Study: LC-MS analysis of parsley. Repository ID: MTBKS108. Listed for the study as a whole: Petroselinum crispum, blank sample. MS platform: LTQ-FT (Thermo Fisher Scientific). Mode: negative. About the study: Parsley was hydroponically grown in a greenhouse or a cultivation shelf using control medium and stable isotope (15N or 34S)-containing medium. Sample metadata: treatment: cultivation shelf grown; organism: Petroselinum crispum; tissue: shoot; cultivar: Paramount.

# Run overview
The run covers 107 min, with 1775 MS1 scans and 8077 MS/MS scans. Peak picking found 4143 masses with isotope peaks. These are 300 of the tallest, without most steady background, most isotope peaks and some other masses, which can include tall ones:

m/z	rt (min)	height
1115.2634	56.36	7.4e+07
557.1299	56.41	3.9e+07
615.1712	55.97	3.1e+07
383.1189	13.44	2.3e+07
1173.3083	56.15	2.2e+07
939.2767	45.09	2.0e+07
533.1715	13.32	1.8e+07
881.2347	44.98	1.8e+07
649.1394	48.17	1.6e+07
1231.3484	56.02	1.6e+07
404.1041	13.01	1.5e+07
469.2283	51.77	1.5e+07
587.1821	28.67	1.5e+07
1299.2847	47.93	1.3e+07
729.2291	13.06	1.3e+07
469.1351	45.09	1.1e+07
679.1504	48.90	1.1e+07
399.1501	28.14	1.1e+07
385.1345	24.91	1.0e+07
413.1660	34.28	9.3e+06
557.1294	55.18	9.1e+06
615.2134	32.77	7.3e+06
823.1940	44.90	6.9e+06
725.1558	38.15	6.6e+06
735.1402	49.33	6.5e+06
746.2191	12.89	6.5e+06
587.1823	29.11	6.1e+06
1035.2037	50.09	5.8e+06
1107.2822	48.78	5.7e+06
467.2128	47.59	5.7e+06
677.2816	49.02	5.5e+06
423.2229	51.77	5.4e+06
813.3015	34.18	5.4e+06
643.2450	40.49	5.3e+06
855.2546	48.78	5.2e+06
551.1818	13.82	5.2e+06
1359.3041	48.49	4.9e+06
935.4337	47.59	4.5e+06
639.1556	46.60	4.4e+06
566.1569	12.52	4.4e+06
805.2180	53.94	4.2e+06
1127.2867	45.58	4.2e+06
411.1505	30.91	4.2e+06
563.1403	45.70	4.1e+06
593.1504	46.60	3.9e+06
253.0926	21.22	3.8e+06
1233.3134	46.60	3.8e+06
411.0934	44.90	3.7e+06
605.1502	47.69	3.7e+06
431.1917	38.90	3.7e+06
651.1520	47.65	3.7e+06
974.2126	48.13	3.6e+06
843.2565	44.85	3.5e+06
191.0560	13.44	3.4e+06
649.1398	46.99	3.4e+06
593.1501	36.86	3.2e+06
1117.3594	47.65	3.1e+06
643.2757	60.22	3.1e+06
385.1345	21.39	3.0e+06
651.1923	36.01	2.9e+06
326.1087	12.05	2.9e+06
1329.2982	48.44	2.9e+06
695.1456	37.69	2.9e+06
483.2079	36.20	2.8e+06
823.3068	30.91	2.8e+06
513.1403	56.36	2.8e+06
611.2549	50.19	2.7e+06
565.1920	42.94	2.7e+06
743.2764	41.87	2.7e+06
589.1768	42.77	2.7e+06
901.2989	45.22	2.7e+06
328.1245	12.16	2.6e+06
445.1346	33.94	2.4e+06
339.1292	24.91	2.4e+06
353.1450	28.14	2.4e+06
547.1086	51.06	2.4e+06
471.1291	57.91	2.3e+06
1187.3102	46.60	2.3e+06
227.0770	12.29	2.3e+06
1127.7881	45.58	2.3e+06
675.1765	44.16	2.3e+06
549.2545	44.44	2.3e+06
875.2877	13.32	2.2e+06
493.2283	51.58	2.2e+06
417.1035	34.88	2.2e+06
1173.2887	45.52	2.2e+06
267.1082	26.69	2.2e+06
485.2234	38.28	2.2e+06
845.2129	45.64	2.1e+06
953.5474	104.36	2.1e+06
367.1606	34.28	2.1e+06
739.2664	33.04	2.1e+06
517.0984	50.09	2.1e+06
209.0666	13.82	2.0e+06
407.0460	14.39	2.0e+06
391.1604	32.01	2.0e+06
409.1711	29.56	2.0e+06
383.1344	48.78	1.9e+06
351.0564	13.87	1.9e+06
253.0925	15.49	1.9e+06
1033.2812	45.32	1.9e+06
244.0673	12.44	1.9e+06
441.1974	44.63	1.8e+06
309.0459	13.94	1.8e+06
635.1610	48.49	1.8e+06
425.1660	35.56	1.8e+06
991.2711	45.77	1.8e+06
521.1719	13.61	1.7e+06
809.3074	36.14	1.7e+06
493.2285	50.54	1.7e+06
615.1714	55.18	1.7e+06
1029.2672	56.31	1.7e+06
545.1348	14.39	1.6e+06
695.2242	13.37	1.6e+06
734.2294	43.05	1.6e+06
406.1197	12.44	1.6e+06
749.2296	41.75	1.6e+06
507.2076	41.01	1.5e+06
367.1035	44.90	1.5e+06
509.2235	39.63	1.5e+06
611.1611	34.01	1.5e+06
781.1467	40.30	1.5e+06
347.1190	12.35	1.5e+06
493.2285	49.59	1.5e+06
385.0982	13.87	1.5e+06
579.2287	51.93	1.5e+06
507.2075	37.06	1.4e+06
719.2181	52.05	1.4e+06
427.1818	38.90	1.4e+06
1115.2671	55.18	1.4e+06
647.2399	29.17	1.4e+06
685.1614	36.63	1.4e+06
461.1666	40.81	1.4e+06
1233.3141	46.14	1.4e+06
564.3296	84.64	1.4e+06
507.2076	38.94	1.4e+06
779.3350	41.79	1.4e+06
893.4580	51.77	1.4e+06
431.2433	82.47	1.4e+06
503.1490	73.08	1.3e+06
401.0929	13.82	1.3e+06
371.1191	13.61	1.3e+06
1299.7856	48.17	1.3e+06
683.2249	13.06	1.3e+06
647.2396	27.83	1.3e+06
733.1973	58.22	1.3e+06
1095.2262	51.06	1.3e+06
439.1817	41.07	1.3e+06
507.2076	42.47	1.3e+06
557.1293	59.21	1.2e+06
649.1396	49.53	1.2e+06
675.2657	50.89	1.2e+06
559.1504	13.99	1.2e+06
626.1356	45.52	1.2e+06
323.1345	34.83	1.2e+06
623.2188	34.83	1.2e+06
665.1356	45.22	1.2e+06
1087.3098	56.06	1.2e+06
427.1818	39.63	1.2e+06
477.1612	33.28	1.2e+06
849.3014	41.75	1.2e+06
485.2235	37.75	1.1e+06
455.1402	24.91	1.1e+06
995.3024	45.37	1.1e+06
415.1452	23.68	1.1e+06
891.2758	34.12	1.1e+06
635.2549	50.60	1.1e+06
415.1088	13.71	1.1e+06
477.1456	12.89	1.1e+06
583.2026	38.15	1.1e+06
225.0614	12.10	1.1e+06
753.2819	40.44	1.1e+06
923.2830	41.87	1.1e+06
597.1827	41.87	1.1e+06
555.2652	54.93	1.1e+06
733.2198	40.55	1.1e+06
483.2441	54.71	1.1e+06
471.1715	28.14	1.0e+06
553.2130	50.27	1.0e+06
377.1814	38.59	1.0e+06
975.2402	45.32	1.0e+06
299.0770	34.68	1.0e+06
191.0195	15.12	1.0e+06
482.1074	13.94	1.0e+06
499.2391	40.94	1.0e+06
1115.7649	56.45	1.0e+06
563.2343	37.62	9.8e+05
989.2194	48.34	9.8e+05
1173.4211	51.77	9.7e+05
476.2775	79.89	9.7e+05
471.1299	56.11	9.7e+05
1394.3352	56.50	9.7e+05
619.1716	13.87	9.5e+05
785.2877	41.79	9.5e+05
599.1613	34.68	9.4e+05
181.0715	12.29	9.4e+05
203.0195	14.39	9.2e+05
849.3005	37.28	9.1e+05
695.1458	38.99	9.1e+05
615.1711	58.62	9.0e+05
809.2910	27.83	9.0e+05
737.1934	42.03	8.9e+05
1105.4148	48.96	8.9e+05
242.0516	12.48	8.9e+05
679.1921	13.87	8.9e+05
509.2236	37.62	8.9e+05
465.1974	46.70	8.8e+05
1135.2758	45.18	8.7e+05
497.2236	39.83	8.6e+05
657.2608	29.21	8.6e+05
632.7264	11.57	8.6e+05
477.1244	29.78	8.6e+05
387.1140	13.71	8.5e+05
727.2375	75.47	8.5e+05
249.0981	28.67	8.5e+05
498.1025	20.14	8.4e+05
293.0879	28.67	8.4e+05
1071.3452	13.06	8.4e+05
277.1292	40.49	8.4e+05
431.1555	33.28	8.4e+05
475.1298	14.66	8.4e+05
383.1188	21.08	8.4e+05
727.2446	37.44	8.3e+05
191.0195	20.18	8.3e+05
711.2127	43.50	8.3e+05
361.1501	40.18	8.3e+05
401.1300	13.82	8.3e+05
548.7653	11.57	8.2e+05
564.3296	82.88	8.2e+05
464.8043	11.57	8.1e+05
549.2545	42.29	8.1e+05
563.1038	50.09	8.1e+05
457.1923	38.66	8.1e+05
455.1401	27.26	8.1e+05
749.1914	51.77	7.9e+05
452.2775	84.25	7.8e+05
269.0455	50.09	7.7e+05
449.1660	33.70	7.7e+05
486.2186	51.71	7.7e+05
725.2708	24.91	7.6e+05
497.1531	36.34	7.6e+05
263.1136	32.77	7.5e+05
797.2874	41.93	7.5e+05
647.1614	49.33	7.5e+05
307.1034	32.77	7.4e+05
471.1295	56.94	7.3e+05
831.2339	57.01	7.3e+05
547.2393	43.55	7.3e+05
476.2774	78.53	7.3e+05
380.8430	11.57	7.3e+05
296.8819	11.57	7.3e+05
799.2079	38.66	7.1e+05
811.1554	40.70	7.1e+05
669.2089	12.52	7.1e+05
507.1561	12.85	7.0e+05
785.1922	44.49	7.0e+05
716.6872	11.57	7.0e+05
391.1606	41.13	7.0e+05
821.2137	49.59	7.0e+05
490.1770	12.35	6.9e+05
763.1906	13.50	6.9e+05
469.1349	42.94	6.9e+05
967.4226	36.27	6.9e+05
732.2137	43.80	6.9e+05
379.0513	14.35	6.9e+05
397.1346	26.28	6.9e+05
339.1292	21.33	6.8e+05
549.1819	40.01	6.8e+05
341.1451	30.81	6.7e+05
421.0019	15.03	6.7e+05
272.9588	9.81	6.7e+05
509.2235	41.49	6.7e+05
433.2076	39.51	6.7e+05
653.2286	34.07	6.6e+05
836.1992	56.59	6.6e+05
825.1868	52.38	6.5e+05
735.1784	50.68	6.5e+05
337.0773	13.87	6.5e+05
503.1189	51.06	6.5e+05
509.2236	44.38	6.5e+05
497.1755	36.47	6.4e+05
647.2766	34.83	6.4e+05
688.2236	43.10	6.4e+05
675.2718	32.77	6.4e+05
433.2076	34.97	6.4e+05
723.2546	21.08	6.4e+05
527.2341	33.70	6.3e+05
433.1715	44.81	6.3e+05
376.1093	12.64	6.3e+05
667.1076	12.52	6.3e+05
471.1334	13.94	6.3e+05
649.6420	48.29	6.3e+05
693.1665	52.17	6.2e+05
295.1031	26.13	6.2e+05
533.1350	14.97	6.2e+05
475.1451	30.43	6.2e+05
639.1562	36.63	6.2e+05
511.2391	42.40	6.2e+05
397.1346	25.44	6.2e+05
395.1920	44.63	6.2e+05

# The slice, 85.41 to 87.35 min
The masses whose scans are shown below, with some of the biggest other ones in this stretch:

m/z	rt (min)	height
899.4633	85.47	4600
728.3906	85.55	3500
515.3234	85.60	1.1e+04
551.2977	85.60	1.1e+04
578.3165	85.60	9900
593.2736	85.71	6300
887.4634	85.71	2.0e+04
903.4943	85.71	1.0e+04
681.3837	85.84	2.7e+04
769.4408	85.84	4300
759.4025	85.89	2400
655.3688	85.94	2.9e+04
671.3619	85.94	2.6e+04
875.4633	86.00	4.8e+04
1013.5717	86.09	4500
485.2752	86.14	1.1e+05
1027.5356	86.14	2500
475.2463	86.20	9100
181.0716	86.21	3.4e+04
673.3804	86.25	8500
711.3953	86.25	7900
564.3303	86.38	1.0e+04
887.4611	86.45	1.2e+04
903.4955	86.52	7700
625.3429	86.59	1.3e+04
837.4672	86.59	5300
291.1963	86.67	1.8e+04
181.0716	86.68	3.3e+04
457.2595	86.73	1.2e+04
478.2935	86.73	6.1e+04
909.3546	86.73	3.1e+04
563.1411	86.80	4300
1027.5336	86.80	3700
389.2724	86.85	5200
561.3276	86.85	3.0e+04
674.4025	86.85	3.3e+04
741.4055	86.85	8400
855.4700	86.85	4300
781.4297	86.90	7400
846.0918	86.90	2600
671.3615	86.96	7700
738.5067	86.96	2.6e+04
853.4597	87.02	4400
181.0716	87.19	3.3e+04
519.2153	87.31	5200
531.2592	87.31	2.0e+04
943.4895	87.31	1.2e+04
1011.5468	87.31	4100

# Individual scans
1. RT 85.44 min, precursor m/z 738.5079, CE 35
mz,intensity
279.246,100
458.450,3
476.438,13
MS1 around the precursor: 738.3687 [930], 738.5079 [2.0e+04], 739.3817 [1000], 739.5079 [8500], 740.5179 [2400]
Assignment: Level 4: C41H74NO8P | [M-H]-.

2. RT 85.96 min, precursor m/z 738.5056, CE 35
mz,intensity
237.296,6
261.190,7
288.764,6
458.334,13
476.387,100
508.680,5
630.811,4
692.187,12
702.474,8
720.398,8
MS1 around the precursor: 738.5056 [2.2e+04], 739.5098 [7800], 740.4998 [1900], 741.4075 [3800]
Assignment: Candidate ion formulas, none certain: C41H73NO8P- 0.28.

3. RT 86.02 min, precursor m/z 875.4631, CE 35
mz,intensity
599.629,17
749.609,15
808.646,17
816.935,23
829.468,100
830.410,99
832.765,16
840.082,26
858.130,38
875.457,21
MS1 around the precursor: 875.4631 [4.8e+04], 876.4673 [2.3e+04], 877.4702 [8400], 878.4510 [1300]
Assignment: Ion formula probably C43H71O18-. Much of the strong signal is not assigned to this ion.

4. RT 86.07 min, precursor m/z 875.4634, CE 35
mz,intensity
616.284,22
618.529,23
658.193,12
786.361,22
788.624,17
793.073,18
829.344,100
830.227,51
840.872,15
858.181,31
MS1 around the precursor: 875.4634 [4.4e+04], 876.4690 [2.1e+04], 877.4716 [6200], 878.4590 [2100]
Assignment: Ion formula probably C43H71O18-. This scan alone may not settle the call. Much of the strong signal is not assigned to this ion.

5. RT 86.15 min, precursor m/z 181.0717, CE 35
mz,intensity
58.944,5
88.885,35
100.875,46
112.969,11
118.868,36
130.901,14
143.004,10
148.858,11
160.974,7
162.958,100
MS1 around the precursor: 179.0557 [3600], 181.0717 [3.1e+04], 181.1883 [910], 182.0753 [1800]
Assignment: Ion formula probably C6H13O6-. Much of the strong signal is not assigned to this ion.

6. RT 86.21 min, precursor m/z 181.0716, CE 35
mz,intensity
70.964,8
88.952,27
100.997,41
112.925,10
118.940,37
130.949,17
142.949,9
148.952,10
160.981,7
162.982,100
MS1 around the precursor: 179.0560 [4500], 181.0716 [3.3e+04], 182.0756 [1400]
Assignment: Ion formula probably C6H13O6-. Much of the strong signal is not assigned to this ion.

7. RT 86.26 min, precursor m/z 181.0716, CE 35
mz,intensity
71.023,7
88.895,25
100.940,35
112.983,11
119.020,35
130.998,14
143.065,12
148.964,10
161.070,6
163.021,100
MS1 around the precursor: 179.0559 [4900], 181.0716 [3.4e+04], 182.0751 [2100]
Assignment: Ion formula probably C6H13O6-. Much of the strong signal is not assigned to this ion.

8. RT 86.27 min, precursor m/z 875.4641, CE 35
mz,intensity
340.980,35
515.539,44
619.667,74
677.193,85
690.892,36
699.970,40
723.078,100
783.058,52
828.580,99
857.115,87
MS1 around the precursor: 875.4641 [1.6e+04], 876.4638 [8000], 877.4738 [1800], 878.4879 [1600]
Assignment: Ion formula probably C43H71O18-. Much of the strong signal is not assigned to this ion.

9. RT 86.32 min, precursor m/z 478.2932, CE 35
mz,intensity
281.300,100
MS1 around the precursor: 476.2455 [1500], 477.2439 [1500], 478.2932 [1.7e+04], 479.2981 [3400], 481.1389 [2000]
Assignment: The ion is C23H45NO7P-. This scan alone may not settle the call.

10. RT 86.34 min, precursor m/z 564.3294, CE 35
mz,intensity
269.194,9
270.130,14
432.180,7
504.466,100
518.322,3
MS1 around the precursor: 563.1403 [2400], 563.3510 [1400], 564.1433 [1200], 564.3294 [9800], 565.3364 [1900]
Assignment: Ion formula probably C27H51NO9P-. This scan alone may not settle the call. Much of the strong signal is not assigned to this ion.

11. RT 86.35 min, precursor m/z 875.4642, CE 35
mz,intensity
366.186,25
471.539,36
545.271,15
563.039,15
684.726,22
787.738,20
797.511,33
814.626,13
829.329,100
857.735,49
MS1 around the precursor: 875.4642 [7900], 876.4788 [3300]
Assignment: Ion formula probably C43H71O18-. This scan alone may not settle the call. Much of the strong signal is not assigned to this ion.

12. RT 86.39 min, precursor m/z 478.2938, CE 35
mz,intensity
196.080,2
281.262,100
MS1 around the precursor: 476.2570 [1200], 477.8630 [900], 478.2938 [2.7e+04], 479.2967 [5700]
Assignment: The ion is C23H45NO7P-. This scan alone may not settle the call.

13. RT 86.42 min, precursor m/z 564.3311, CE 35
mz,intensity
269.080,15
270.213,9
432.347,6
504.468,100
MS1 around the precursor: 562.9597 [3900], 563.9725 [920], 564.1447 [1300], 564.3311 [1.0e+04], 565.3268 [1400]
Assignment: Ion formula probably C27H51NO9P-. Much of the strong signal is not assigned to this ion.

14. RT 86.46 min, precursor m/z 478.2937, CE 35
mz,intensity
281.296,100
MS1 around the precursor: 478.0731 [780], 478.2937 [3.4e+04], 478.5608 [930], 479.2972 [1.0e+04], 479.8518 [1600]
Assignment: The ion is C23H45NO7P-. This scan alone may not settle the call.

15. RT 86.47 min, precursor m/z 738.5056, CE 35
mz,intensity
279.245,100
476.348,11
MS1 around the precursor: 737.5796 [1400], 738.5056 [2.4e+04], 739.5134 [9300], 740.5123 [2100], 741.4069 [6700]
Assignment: Candidate ion formulas, none certain: C43H68N3O7- 0.36; C45H73NO3PS- 0.12.

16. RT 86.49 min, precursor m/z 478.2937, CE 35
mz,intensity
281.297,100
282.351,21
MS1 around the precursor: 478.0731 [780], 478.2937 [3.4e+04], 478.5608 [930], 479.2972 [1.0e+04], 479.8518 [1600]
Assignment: The ion is C23H45NO7P-. This scan alone may not settle the call.

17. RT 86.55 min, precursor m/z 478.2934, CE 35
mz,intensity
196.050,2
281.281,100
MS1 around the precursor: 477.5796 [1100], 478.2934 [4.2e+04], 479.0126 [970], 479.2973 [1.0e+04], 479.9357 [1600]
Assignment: The ion is C23H45NO7P-. This scan alone may not settle the call.

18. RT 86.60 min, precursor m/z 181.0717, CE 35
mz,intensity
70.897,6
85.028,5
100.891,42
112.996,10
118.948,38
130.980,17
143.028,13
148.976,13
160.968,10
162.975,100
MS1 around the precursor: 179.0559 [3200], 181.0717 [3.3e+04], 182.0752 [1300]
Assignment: Ion formula probably C6H13O6-. Much of the strong signal is not assigned to this ion.

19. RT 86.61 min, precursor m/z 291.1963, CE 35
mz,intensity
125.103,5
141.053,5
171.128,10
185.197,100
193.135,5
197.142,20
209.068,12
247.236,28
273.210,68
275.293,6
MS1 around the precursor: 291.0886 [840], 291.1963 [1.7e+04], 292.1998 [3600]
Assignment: The ion is C18H27O3-. This scan alone may not settle the call. Much of the strong signal is not assigned to this ion.

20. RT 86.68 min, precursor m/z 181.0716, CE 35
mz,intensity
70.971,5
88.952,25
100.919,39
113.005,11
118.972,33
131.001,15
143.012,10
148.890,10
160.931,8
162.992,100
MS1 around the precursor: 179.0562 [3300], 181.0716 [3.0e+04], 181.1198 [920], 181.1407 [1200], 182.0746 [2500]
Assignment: Ion formula probably C6H13O6-. Much of the strong signal is not assigned to this ion.

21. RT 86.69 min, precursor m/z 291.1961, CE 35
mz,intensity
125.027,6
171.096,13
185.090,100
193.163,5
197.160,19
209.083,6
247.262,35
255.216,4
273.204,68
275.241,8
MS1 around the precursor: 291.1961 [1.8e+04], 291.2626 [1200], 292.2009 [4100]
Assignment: The ion is C18H27O3-. This scan alone may not settle the call. Much of the strong signal is not assigned to this ion.

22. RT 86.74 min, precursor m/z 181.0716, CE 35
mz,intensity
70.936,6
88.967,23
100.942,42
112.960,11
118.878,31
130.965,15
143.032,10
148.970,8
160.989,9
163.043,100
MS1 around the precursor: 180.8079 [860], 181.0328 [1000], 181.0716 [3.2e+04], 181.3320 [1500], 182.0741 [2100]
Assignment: Ion formula probably C6H13O6-. Much of the strong signal is not assigned to this ion.

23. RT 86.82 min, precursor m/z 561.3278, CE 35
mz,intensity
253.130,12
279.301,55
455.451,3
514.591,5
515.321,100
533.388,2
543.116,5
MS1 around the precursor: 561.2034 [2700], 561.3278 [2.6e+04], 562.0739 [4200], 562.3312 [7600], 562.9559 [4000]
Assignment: Ion formula probably C28H49O11-.
Fragment ions: 253.130 = C10H21O7- | 515.321 = C27H47O9-

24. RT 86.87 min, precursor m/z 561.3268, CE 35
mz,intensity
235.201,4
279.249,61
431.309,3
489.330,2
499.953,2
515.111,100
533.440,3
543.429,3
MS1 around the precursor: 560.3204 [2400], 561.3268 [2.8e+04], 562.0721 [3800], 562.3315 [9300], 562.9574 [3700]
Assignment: Ion formula probably C28H49O11-. This scan alone may not settle the call. Much of the strong signal is not assigned to this ion.

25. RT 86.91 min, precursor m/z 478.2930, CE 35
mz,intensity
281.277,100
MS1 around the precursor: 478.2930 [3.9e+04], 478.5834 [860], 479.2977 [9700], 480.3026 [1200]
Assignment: Ion formula probably C23H45NO7P-. This scan alone may not settle the call.

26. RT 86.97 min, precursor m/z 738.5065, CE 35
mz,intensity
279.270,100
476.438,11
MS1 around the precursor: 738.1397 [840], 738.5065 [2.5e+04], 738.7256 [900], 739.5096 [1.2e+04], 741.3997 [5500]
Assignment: Ion formula probably C41H73NO8P-.
Fragment ions: 279.270 = C19H35O-

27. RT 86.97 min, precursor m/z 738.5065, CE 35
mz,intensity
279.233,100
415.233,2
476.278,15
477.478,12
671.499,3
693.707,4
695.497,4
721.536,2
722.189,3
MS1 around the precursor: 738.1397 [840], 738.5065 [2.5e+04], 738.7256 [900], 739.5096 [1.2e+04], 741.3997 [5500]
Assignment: C41H73NO8P-; most likely C41H74NO8P as [M-H]-. No structure assigned. Class: Glycerophospholipids.
Fragment ions: 279.233 = C18H31O2- | 476.278 = C23H43NO7P-

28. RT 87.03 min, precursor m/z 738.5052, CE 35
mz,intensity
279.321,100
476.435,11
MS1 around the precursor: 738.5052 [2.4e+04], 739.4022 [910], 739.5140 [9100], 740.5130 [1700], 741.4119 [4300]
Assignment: The ion is C41H73NO8P-. This scan alone may not settle the call. Much of the strong signal is not assigned to this ion.

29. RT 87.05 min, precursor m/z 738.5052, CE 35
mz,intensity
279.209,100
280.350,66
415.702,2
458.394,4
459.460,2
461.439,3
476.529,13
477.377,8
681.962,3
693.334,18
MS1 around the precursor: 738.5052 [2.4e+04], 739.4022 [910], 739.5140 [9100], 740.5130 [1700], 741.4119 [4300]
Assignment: C41H73NO8P-; most likely C41H74NO8P as [M-H]-. No structure assigned. Class: Glycerophospholipids. This scan alone may not settle the call.
Fragment ions: 279.209 = C14H32O3P-

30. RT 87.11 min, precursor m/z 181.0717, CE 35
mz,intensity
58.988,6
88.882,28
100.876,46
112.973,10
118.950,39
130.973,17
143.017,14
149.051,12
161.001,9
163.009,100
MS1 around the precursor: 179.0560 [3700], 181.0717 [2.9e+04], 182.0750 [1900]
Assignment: Ion formula probably C6H13O6-. Much of the strong signal is not assigned to this ion.

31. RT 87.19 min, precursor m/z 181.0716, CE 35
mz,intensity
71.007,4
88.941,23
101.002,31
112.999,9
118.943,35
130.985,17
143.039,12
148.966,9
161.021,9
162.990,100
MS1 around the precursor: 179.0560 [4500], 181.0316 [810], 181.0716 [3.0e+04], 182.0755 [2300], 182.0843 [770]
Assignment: Ion formula probably C6H13O6-. This scan alone may not settle the call. Much of the strong signal is not assigned to this ion.

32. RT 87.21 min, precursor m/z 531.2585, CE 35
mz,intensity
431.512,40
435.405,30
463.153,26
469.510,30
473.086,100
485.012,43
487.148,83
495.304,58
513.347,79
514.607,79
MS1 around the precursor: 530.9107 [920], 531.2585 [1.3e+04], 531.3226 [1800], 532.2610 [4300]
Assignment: Ion formula probably C29H39O9-. This scan alone may not settle the call. Much of the strong signal is not assigned to this ion.

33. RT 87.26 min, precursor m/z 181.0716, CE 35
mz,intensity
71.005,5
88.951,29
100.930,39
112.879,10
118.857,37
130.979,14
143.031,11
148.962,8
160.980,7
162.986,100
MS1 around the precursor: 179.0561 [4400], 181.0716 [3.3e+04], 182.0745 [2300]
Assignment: Ion formula probably C6H13O6-. Much of the strong signal is not assigned to this ion.

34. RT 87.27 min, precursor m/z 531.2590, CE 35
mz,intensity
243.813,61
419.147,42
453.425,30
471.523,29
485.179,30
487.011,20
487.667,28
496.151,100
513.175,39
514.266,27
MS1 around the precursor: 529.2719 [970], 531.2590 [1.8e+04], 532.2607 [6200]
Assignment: Ion formula probably C29H39O9-. This scan alone may not settle the call. Much of the strong signal is not assigned to this ion.

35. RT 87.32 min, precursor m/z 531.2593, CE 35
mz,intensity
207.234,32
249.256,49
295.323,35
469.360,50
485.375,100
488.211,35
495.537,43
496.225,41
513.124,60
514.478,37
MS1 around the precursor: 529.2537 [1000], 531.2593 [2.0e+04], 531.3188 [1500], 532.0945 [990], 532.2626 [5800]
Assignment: Ion formula probably C29H39O9-. Much of the strong signal is not assigned to this ion.

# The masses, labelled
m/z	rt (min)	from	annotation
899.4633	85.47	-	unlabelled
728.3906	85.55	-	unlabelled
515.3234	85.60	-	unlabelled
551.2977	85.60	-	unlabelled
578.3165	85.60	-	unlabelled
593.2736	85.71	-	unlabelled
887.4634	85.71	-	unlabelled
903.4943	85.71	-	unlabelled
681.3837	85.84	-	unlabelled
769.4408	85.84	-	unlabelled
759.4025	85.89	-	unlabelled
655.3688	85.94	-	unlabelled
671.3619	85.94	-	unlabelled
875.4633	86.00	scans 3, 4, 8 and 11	tentatively C43H71O18- (the spectrum may be mixed)
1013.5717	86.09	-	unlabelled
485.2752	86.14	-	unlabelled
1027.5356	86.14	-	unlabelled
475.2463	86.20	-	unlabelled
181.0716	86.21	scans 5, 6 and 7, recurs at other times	tentatively C6H13O6- (the spectrum may be mixed) (perhaps background, or a peak's tail)
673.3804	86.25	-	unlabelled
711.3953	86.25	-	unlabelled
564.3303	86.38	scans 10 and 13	tentatively C27H51NO9P- (the spectrum may be mixed)
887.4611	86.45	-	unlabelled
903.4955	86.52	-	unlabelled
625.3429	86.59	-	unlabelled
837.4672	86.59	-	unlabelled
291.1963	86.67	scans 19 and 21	probably C18H27O3- (the spectrum may be mixed)
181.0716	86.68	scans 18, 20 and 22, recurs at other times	tentatively C6H13O6- (the spectrum may be mixed) (perhaps background, or a peak's tail)
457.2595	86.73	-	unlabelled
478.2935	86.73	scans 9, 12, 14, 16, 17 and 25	probably C23H45NO7P-
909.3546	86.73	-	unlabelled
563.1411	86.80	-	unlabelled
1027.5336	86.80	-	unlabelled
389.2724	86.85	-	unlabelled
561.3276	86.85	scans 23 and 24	tentatively C28H49O11-
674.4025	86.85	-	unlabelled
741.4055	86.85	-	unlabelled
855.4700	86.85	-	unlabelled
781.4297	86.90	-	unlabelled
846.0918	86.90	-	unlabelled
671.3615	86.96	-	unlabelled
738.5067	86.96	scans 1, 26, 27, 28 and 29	probably C41H74NO8P [M-H]-
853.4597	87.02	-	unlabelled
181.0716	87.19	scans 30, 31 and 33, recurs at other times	tentatively C6H13O6- (the spectrum may be mixed) (perhaps background, or a peak's tail)
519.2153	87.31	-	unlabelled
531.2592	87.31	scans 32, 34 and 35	tentatively C29H39O9- (the spectrum may be mixed)
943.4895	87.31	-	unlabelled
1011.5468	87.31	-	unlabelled